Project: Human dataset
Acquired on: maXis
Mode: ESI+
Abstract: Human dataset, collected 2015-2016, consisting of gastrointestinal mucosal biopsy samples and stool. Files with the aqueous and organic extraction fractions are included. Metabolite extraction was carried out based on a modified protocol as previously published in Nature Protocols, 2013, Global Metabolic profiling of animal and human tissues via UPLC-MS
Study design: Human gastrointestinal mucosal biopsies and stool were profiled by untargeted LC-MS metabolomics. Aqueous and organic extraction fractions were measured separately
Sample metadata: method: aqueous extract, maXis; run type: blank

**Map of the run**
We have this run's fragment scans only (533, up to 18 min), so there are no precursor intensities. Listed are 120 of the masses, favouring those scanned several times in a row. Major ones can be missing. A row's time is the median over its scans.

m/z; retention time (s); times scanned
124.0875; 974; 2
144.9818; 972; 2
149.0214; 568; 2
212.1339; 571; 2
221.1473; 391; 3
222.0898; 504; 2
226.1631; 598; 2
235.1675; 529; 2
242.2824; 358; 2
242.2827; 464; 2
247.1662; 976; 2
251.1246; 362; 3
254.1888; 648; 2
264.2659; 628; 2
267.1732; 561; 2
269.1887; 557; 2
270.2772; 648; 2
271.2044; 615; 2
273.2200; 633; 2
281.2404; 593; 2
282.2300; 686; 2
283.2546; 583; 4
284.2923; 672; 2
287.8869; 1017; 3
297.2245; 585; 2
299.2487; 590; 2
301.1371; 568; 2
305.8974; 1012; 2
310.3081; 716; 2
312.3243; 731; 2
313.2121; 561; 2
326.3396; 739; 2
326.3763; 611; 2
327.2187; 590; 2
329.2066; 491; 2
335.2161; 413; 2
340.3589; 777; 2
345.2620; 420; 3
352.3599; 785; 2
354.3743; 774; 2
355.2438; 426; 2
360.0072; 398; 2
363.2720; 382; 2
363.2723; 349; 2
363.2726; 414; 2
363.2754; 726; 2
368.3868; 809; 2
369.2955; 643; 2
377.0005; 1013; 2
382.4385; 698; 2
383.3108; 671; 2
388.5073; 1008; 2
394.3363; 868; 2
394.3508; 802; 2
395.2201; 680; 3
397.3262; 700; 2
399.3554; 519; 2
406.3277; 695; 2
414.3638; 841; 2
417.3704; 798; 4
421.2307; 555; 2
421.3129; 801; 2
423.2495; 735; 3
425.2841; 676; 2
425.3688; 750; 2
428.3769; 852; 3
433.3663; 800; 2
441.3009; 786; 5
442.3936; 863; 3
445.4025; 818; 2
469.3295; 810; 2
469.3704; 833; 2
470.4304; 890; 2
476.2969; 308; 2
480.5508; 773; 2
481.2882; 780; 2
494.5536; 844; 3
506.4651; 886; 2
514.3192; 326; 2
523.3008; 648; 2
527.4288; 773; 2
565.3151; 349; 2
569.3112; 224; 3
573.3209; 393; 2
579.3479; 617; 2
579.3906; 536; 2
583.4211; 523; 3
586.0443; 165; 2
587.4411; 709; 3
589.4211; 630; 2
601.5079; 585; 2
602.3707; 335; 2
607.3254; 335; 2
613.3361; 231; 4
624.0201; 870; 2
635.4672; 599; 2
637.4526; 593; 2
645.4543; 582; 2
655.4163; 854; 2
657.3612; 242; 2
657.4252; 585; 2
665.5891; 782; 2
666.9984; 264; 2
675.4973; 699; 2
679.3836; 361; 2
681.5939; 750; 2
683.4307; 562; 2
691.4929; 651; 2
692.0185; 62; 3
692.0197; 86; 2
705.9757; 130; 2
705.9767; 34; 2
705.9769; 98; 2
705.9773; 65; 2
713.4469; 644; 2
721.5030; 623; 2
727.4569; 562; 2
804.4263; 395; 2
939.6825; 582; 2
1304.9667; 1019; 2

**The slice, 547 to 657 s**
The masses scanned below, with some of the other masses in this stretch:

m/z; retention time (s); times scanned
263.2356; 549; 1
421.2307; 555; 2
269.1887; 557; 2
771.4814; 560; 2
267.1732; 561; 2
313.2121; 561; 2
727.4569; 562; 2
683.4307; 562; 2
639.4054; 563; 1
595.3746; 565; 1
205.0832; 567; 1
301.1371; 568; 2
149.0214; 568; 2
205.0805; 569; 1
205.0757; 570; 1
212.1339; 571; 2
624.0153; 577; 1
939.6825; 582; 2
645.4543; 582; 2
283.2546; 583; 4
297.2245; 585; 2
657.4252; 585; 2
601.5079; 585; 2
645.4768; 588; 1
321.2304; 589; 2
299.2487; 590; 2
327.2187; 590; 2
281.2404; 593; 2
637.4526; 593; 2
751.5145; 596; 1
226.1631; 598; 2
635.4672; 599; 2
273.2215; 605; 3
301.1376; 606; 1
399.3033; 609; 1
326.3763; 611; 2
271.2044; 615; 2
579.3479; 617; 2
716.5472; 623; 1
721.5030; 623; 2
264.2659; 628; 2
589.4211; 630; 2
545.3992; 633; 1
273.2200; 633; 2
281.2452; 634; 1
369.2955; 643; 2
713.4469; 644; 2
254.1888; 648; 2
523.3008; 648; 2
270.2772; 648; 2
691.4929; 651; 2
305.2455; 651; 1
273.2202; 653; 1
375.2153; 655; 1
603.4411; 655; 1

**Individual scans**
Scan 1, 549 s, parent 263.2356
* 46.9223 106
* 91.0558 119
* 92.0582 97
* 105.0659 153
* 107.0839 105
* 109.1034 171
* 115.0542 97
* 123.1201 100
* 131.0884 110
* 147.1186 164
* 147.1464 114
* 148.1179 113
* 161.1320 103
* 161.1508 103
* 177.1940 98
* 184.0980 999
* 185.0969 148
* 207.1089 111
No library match. Formula: undetermined. By mass alone: 161.1320 C12H17+.

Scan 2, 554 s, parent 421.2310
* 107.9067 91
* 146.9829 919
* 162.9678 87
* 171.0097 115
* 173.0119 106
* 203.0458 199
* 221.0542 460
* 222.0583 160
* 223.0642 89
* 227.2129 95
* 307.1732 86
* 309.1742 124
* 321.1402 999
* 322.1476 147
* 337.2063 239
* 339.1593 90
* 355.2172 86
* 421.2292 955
[M+Na]+ of C18H39O7P; best candidate, uncertain: Tri(butoxyethyl)phosphate, CCCCOCCOP(=O)(OCCOCCCC)OCCOCCCC. Confidence 0.62. Class: Organic phosphoric acids and derivatives.
Possible structures for C18H39O7P [M+Na]+ (probability):
0.67 Tri(butoxyethyl)phosphate, CCCCOCCOP(=O)(OCCOCCCC)OCCOCCCC
0.33 other

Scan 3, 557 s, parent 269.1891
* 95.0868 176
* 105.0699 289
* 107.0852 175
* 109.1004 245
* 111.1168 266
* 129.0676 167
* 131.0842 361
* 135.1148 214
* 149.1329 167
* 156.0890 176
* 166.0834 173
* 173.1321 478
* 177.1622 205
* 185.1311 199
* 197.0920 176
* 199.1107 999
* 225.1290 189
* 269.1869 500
Tentative composition C19H25O+. Confidence 0.57.

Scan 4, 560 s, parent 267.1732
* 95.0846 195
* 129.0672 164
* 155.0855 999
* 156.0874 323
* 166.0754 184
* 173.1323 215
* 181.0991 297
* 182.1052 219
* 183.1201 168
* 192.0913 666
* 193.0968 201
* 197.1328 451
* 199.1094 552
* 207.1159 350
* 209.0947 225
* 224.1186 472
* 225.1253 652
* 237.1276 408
Tentative composition C19H23O+. Confidence 0.57.

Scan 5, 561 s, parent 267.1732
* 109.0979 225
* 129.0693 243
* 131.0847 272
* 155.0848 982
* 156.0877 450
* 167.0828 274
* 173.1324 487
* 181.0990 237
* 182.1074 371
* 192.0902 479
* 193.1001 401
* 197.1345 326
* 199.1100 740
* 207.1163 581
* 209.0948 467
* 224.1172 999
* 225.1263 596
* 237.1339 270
Tentative composition C19H23O+. Confidence 0.57.

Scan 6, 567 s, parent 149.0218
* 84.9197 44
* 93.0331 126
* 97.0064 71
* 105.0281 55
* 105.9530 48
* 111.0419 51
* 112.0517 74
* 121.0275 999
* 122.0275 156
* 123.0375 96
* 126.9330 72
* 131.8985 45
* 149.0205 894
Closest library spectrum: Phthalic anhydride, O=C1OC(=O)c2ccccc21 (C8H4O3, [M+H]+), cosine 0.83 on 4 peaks; too weak to name it. Formula candidates: C8H5O3+ 0.58. Top candidate: [M+H]+ of C8H4O3. Precursor loses CO to 121.0275.

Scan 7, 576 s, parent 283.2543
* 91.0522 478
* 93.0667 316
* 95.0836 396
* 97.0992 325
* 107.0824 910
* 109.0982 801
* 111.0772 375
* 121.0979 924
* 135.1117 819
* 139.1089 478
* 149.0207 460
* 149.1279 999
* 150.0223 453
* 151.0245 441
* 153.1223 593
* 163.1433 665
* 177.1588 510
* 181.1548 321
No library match. Formula: undetermined.

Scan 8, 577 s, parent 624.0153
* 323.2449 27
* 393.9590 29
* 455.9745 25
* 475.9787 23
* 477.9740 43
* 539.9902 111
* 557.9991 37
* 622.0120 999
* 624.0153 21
Reads as inorganic or metal-containing ion. Confidence 0.80.

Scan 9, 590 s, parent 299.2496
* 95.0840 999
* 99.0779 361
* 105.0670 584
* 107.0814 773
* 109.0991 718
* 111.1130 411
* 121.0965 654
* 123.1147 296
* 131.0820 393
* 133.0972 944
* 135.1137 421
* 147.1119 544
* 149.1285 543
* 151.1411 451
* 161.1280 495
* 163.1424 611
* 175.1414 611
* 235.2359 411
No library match. Formula: undetermined.

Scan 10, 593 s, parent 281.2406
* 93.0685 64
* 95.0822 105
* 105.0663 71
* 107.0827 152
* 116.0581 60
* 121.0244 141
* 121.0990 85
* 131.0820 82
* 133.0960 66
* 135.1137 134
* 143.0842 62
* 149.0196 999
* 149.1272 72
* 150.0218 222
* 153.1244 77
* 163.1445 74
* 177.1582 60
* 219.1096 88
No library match. Formula: undetermined. By mass alone: 149.1272 C6H17N2O2+.

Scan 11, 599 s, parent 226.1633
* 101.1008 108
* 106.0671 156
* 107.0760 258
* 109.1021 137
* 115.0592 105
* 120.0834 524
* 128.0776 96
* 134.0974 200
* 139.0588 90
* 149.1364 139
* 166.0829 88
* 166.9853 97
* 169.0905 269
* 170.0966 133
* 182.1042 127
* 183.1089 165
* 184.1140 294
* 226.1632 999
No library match. Formula candidates: C13H24NS+ 0.19. By mass alone: 109.1021 C8H13+.

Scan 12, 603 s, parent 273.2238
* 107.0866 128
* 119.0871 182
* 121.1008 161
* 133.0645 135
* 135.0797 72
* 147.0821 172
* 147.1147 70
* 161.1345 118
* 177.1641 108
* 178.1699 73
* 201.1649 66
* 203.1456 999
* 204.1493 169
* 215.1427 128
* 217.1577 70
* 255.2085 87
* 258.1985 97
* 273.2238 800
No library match. Formula candidates: C16H33OS+ 0.35.

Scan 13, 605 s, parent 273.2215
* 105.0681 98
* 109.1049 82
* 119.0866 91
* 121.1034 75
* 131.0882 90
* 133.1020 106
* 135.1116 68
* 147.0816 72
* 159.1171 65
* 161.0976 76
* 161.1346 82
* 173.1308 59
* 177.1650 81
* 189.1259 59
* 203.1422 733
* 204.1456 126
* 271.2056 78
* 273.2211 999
Tentative composition C19H29O+.

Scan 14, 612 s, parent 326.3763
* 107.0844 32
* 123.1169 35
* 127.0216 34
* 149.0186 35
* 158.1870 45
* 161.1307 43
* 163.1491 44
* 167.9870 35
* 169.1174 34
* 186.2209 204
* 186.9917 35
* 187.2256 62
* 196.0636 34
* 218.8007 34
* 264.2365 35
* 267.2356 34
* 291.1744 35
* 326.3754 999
Tentatively Didecyl-dimethylammonium, CCCCCCCCCC[N+](C)(C)CCCCCCCCCC or a related isomer (C22H48N, [M]+).

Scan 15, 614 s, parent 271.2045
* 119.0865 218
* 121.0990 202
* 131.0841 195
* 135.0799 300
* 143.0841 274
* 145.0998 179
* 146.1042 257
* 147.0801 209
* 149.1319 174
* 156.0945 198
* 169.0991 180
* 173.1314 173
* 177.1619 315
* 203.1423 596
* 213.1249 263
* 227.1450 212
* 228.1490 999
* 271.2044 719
Tentative composition C19H27O+. Confidence 0.54.
Possible structures for C19H26O [M+H]+ (probability):
0.20 Androsta-3,5-dien-17-one, CC12CCC3C(CC=C4C=CCCC43C)C1CCC2=O
0.08 CC12CCC3C(C=CC45CC4CCC35C)C1CCC2=O
0.72 other

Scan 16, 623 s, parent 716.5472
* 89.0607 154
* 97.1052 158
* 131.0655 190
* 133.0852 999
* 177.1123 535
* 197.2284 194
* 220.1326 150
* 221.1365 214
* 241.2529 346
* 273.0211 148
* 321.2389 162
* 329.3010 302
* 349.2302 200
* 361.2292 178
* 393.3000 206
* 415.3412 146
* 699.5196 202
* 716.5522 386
Tentative composition C36H78NO12+.

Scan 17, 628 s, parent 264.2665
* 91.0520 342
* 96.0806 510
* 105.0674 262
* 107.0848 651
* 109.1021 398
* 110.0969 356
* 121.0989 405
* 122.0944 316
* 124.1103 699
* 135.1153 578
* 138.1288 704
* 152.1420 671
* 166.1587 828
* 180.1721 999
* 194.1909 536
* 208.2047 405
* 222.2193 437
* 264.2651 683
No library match. Formula: undetermined. Precursor loses C3H6 to 222.2193, C4H8 to 208.2047. By mass alone: 166.1587 C11H20N+, 96.0806 C6H10N+.

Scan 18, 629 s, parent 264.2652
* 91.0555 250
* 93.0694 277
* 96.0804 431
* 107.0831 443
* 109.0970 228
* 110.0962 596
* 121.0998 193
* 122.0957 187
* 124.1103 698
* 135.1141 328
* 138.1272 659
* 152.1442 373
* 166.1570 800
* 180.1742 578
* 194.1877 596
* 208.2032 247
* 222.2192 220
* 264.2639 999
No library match. Formula: undetermined. Precursor loses C3H6 to 222.2192, C4H8 to 208.2032.

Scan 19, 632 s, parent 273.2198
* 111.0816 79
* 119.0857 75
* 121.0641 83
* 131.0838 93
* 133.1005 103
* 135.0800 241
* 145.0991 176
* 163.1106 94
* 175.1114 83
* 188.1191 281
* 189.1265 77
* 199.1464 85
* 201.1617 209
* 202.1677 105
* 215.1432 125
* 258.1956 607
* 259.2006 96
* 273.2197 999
The ion is C19H29O+. Confidence 0.99.

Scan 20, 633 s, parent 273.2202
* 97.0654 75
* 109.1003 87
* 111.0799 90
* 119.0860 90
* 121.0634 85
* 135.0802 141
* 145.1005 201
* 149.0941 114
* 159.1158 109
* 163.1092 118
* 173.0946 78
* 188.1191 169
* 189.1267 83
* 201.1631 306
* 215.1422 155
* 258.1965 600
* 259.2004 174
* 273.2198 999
Tentative composition C19H29O+. Confidence 0.82.

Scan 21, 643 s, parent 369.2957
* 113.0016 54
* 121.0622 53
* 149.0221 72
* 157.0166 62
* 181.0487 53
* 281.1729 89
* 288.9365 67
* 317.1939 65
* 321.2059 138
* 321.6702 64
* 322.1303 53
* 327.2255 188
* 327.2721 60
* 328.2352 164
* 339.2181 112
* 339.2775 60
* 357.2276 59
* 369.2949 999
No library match. Formula: undetermined.

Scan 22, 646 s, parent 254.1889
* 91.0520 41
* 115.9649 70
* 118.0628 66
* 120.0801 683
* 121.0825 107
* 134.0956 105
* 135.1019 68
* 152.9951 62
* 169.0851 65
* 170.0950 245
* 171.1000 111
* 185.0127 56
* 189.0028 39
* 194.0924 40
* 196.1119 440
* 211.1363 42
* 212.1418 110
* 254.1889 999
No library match. Formula candidates: C18H24N+ 0.80. Top candidate: [M+H]+ of C18H23N. Precursor loses C3H6 to 212.1418.

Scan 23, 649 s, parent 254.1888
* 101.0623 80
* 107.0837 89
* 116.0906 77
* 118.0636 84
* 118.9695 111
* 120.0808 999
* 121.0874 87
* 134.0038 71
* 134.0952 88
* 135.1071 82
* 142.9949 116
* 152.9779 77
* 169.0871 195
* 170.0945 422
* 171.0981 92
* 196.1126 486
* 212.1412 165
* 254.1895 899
The ion is C18H24N+. Confidence 1.00.

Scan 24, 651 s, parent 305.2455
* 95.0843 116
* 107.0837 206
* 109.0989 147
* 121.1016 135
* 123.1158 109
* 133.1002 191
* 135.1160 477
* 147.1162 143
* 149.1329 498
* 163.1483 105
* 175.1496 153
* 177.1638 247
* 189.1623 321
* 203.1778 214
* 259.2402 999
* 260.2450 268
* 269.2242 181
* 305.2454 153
The ion is C20H33O2+. Confidence 1.00.

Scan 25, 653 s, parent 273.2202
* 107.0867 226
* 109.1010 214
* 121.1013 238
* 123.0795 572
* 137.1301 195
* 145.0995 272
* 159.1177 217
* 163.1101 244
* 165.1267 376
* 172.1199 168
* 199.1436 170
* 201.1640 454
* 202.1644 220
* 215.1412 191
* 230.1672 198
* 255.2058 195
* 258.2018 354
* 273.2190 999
The ion is C19H29O+. Confidence 0.98.

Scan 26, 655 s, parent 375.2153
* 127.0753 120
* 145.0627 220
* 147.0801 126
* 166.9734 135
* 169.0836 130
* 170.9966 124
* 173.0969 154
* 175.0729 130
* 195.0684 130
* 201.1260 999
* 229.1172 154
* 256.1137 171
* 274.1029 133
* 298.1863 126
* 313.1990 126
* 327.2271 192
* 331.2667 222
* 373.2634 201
Tentative composition C22H31O5+. Much of the strong signal is not assigned to this ion.

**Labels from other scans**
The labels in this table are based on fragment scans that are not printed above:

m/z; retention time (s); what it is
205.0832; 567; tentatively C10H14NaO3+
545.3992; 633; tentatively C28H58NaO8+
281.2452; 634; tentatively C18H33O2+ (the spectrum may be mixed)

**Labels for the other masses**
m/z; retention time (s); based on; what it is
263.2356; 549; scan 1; unlabelled
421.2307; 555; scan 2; tentatively Tri(butoxyethyl)phosphate, C18H39O7P [M+Na]+, usually a lab contaminant
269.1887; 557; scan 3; tentatively C19H25O+
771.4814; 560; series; probably a PEG-type polymer or detergent, one of a series with steps of C2H4O
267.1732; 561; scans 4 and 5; tentatively C19H23O+
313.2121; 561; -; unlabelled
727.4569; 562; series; probably a PEG-type polymer or detergent, one of a series with steps of C2H4O
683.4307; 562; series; probably a PEG-type polymer or detergent, one of a series with steps of C2H4O
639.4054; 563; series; probably a PEG-type polymer or detergent, one of a series with steps of C2H4O
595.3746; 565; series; probably a PEG-type polymer or detergent, one of a series with steps of C2H4O
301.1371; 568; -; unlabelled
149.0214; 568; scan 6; unlabelled
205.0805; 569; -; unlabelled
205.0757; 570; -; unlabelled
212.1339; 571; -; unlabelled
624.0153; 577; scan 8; probably an inorganic or metal-containing ion
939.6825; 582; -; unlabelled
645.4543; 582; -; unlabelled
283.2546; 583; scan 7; unlabelled
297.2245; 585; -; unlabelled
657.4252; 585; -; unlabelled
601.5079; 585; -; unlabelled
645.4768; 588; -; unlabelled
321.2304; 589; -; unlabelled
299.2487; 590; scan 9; unlabelled
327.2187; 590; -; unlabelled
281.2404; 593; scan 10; unlabelled
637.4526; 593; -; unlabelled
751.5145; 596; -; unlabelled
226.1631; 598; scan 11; unlabelled
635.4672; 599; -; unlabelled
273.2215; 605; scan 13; tentatively C19H29O+
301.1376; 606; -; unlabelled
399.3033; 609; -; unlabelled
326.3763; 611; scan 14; tentatively Didecyl-dimethylammonium or an isomer, C22H48N [M]+, usually a lab contaminant
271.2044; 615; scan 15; tentatively C19H27O+
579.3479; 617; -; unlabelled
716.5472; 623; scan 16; tentatively C36H78NO12+
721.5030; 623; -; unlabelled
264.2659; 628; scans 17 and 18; unlabelled
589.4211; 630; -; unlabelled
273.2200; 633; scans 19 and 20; C19H29O+
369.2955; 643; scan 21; unlabelled
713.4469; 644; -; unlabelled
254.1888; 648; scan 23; C18H24N+
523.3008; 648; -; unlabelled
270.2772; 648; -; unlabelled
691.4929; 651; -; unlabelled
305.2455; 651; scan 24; C20H33O2+
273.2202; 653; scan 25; C19H29O+
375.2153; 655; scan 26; tentatively C22H31O5+ (the spectrum may be mixed)
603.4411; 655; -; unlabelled